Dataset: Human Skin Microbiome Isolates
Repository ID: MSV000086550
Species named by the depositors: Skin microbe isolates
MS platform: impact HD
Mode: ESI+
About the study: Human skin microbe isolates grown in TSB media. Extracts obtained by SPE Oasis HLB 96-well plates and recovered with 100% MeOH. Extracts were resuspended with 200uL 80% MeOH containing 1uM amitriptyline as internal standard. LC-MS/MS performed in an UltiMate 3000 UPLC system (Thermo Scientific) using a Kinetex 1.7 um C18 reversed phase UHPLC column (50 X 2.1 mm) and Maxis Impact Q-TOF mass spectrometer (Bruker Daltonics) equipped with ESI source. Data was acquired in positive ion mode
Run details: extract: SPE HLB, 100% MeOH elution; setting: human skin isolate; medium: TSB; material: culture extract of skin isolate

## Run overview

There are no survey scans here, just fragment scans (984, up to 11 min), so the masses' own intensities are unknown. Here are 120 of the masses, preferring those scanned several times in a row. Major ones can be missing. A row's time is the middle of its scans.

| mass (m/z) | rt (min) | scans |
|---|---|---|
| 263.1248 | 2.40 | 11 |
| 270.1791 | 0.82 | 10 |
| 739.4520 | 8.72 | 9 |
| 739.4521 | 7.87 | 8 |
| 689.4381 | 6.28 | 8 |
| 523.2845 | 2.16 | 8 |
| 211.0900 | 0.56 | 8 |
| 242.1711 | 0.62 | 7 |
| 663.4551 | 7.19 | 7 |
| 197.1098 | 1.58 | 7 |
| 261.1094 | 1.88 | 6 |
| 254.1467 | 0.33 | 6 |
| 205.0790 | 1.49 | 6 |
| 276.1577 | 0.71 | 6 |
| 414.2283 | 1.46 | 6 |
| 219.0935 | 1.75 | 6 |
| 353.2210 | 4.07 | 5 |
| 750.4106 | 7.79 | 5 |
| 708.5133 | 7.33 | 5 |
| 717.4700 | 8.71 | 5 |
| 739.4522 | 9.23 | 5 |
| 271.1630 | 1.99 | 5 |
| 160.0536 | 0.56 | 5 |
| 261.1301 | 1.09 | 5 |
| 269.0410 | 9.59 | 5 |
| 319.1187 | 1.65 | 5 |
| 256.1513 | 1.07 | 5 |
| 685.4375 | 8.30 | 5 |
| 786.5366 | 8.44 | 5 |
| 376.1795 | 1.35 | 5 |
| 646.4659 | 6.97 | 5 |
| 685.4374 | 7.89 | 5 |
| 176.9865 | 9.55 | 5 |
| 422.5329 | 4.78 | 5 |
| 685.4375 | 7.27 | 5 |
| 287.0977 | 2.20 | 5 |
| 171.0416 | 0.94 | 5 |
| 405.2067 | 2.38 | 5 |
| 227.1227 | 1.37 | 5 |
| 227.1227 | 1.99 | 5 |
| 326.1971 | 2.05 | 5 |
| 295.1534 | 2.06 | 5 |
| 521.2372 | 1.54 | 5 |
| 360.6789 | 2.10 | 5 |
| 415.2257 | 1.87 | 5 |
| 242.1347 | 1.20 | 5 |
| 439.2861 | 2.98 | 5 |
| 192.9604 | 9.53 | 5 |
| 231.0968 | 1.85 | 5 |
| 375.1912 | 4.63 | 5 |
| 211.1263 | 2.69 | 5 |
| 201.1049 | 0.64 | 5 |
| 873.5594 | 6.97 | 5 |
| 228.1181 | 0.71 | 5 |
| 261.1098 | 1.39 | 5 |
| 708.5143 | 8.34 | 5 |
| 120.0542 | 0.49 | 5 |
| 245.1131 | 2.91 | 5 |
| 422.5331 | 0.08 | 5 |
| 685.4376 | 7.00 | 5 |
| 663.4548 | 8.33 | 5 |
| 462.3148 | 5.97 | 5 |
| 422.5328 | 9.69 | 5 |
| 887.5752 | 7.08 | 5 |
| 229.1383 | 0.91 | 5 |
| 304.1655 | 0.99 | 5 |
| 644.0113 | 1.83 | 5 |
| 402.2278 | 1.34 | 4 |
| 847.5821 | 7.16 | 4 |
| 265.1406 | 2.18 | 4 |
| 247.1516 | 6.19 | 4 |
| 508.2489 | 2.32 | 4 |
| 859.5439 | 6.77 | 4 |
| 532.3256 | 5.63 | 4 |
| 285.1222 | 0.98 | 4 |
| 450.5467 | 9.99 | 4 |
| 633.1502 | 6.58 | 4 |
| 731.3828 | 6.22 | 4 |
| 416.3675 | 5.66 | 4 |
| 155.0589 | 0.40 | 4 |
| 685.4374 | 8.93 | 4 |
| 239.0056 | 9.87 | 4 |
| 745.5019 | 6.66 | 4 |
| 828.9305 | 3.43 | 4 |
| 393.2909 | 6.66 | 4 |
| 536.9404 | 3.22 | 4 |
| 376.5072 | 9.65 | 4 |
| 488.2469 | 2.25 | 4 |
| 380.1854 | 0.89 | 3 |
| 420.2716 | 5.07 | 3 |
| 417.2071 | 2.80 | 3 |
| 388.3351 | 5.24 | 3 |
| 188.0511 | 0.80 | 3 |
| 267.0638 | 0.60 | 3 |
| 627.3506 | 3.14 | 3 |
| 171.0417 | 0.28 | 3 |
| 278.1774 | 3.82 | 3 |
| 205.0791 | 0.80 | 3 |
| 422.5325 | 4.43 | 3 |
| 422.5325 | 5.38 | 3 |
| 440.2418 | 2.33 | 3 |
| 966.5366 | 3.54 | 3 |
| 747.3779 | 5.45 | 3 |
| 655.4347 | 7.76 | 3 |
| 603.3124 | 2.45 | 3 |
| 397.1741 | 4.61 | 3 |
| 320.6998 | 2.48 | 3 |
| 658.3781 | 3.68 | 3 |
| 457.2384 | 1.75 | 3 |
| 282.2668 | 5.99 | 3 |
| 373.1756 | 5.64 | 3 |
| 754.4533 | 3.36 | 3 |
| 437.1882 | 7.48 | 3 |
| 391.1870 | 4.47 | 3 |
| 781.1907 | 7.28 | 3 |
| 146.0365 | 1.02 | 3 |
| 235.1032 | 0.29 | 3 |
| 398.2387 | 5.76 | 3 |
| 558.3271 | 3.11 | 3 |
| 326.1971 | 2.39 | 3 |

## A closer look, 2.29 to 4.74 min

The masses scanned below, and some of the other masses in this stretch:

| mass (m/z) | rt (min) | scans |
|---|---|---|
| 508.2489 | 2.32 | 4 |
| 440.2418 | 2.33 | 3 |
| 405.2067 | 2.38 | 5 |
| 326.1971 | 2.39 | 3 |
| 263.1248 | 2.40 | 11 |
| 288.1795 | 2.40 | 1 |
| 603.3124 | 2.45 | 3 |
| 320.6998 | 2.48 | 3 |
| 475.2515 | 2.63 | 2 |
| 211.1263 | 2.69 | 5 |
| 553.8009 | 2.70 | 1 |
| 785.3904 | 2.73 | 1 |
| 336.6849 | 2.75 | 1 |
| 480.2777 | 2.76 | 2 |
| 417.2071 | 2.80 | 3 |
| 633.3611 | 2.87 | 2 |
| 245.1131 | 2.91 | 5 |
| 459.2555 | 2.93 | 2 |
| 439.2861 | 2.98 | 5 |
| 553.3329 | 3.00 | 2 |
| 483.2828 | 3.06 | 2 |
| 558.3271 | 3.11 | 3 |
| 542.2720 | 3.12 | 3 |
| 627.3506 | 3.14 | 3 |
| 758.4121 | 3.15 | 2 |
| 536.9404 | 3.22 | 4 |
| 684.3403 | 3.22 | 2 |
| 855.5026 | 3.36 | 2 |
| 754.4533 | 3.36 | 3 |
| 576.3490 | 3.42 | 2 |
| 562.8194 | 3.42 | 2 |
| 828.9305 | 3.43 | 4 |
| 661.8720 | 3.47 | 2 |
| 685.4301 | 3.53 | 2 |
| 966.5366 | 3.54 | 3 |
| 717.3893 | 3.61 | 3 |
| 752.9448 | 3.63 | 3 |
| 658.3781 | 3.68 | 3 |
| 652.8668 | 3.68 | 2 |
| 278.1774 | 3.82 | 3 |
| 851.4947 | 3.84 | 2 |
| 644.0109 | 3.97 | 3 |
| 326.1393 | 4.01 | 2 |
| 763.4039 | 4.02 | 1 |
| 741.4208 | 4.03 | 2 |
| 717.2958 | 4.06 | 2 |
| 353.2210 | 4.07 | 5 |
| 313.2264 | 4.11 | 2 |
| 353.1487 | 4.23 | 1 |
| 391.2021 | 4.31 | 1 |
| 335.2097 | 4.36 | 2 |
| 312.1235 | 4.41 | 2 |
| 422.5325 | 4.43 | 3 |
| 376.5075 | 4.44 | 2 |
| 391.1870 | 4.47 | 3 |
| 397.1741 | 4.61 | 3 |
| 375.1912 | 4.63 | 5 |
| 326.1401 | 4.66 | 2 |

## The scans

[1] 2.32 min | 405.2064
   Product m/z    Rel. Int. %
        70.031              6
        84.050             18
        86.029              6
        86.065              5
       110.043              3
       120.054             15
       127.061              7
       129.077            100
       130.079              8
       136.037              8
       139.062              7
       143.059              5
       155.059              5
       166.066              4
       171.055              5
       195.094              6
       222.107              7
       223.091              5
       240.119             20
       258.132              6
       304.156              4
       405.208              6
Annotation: Reads as magnesium adduct ion (MgC14H34N2O8Na+). Estimated probability 0.58.

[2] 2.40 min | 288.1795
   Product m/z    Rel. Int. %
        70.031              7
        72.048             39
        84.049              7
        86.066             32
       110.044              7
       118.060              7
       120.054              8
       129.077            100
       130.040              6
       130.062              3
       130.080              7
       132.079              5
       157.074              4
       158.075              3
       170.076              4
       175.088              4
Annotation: Reads as magnesium adduct ion (MgC13H28O5+). Estimated probability 0.64.

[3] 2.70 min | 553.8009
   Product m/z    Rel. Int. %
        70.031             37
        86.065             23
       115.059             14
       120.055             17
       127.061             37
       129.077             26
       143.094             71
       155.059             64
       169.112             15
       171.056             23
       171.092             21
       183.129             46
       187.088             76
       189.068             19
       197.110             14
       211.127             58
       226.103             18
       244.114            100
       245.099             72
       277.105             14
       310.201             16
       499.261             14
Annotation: Fragments with one fitting formula: 171.092 C11H11N2+.

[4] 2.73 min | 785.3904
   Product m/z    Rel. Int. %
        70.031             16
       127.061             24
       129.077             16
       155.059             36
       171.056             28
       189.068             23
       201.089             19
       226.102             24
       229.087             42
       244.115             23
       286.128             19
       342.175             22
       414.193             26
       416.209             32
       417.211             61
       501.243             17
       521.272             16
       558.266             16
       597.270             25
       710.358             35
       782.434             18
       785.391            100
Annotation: Losses from the precursor: C2H5NO2 to 710.358.

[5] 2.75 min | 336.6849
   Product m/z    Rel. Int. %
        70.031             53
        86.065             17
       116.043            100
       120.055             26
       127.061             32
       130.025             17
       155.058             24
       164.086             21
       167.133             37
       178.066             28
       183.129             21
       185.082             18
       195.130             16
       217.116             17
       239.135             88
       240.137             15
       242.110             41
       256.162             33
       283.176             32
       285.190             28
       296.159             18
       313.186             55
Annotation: No annotation.

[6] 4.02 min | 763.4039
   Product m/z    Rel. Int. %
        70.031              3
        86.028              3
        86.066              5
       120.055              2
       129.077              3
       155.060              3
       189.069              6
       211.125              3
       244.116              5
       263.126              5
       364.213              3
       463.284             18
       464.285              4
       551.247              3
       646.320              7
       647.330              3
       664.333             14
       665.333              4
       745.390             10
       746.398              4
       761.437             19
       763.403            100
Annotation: Losses from the precursor: H2O to 745.390. Fragments with one fitting formula: 120.055 C6H6N3+.

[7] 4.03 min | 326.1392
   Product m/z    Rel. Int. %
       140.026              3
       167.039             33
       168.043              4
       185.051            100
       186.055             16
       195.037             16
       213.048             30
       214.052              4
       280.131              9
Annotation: Best ion formula, uncertain: C19H20NO4+. Much of the strong signal is not assigned to this ion.

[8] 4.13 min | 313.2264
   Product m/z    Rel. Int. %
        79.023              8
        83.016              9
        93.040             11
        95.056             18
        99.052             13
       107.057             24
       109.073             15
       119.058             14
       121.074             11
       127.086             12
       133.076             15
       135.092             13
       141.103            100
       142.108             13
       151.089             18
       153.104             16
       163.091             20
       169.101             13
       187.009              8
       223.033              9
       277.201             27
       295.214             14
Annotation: Fragments with one fitting formula: 169.101 C13H13+, 135.092 C8H11N2+, 133.076 C8H9N2+.

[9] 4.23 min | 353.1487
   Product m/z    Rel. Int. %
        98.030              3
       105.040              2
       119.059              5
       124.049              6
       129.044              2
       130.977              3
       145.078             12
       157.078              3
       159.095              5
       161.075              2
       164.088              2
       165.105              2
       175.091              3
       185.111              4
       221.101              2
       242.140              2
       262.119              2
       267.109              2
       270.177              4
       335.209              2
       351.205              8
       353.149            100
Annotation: Best ion formula, uncertain: C18H22N2NaO4+. A better scan would help confirm this.

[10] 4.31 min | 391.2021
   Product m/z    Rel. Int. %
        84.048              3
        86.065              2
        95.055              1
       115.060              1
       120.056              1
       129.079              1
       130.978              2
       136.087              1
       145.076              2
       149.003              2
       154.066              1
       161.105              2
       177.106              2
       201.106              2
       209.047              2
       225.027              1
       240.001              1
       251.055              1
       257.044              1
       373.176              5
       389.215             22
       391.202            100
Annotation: Fragments with one fitting formula: 145.076 C9H9N2+, 136.087 C7H10N3+, 120.056 C6H6N3+.

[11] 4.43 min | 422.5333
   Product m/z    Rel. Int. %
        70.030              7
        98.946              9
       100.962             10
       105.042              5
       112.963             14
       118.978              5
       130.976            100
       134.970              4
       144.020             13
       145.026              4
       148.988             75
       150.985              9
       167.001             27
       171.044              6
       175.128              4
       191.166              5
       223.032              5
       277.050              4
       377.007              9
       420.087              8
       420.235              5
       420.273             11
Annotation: Likely inorganic or metal-containing ion. Estimated probability 0.80.

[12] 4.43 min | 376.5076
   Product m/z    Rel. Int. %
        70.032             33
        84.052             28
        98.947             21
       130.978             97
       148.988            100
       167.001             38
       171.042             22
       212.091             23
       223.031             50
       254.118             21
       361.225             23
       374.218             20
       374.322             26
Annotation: Likely inorganic or metal-containing ion. A better scan would help confirm this. Estimated probability 0.78.

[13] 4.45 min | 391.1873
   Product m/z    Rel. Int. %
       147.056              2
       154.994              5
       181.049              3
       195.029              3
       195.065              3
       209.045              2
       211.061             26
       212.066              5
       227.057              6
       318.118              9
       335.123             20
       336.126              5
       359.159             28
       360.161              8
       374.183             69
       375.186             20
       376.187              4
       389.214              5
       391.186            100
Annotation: Losses from the precursor: C4H8 to 335.123. Formula candidates: C20H27N2O6+ 0.42.

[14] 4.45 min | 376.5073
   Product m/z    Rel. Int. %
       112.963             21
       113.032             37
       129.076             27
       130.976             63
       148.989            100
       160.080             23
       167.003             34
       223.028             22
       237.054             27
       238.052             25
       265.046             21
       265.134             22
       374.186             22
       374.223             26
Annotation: Likely inorganic or metal-containing ion. A better scan would help confirm this. Estimated probability 0.78.

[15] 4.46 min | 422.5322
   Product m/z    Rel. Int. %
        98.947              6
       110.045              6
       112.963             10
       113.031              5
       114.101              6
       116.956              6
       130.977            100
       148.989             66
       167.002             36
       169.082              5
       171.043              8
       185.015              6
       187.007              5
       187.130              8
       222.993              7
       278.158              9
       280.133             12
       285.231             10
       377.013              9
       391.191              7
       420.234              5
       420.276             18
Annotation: Likely inorganic or metal-containing ion. Estimated probability 0.80.

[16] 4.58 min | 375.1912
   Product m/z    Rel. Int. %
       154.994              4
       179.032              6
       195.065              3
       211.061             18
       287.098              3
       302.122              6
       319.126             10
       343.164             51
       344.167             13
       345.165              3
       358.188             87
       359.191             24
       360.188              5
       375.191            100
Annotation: Best ion formula, uncertain: C20H27N2O5+. This ion alone may not settle the call.

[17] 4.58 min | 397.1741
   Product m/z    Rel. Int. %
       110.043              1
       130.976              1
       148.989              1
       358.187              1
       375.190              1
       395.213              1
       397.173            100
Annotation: Best ion formula, uncertain: C20H26N2NaO5+. A better scan would help confirm this.

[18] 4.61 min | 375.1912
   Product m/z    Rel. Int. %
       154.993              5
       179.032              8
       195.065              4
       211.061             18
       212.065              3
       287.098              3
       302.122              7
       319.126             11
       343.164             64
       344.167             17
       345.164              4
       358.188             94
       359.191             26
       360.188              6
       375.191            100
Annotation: Best ion formula, uncertain: C20H27N2O5+. This ion alone may not settle the call.

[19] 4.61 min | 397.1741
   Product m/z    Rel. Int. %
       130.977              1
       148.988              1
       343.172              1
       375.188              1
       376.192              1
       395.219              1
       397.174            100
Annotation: Best ion formula, uncertain: C20H26N2NaO5+. A better scan would help confirm this.

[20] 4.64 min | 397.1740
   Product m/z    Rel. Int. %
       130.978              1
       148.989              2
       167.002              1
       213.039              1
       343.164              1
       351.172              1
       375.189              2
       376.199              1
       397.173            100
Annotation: Best ion formula, uncertain: C20H26N2NaO5+. A better scan would help confirm this.

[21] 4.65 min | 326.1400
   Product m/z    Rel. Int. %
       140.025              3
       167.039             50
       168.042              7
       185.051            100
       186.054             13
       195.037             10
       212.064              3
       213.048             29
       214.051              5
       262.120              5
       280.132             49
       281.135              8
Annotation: Best ion formula, uncertain: C19H20NO4+. Much of the strong signal is not assigned to this ion.

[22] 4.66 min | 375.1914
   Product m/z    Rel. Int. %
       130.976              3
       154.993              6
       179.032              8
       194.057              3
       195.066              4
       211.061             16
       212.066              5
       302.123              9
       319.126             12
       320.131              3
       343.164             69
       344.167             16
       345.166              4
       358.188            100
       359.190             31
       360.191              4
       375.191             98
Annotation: Best ion formula, uncertain: C20H27N2O5+. This ion alone may not settle the call. Estimated probability 0.60.
Peak formulas, by exact mass:
  343.164 C19H23N2O4+
  358.188 C20H26N2O4+•
  375.191 precursor

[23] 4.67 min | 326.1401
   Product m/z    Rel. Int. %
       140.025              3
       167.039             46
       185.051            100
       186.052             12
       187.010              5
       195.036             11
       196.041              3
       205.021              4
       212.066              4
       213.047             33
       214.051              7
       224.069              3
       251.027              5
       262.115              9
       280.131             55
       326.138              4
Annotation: Best ion formula, uncertain: C19H20NO4+. Much of the strong signal is not assigned to this ion.

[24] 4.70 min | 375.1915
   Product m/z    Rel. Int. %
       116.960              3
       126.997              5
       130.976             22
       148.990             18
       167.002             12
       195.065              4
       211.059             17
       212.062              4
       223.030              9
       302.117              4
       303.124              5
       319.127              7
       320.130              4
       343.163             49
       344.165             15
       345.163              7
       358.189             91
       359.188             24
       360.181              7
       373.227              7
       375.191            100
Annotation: Best ion formula, uncertain: C20H27N2O5+. This ion alone may not settle the call.

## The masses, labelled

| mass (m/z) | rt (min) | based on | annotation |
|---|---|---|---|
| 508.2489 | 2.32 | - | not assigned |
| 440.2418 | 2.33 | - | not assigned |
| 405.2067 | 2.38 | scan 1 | probably a magnesium adduct ion |
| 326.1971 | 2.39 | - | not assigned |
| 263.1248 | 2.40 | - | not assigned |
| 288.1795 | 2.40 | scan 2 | probably a magnesium adduct ion |
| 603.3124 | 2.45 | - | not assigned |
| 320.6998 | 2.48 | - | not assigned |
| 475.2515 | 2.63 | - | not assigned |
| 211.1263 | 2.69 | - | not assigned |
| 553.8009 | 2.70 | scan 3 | not assigned |
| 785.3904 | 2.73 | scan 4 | not assigned |
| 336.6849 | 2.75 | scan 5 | not assigned |
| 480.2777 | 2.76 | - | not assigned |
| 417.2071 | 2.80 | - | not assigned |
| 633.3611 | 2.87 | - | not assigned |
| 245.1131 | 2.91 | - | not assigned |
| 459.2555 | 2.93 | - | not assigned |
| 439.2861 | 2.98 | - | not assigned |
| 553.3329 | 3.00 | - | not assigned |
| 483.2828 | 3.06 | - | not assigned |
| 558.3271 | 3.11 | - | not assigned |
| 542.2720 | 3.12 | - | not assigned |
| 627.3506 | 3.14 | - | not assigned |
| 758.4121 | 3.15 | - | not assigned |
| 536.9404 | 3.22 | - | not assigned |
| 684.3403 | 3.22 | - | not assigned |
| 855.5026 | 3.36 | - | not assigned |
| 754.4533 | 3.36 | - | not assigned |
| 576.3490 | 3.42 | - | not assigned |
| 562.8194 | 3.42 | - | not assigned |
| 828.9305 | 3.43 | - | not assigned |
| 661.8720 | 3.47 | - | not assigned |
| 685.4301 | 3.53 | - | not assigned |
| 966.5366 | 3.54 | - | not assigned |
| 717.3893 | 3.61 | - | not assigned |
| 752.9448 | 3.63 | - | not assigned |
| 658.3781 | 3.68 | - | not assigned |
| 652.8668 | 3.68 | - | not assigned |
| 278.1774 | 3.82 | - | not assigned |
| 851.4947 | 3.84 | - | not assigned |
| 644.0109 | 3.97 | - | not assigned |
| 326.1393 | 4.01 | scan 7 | tentatively C19H20NO4+ (the spectrum may be mixed) |
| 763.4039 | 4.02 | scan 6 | not assigned |
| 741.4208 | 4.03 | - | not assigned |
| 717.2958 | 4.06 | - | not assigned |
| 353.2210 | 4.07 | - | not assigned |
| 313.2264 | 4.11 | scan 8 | not assigned |
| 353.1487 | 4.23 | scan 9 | tentatively C18H22N2NaO4+ |
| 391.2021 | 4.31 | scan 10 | not assigned |
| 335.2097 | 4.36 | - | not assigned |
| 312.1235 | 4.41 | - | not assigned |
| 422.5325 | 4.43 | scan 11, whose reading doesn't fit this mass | not assigned |
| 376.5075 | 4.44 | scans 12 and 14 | probably an inorganic or metal-containing ion |
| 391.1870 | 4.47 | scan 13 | not assigned |
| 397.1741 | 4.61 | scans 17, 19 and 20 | tentatively C20H26N2NaO5+ |
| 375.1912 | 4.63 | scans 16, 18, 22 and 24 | tentatively C20H27N2O5+ |
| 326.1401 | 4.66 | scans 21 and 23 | tentatively C19H20NO4+ (the spectrum may be mixed) |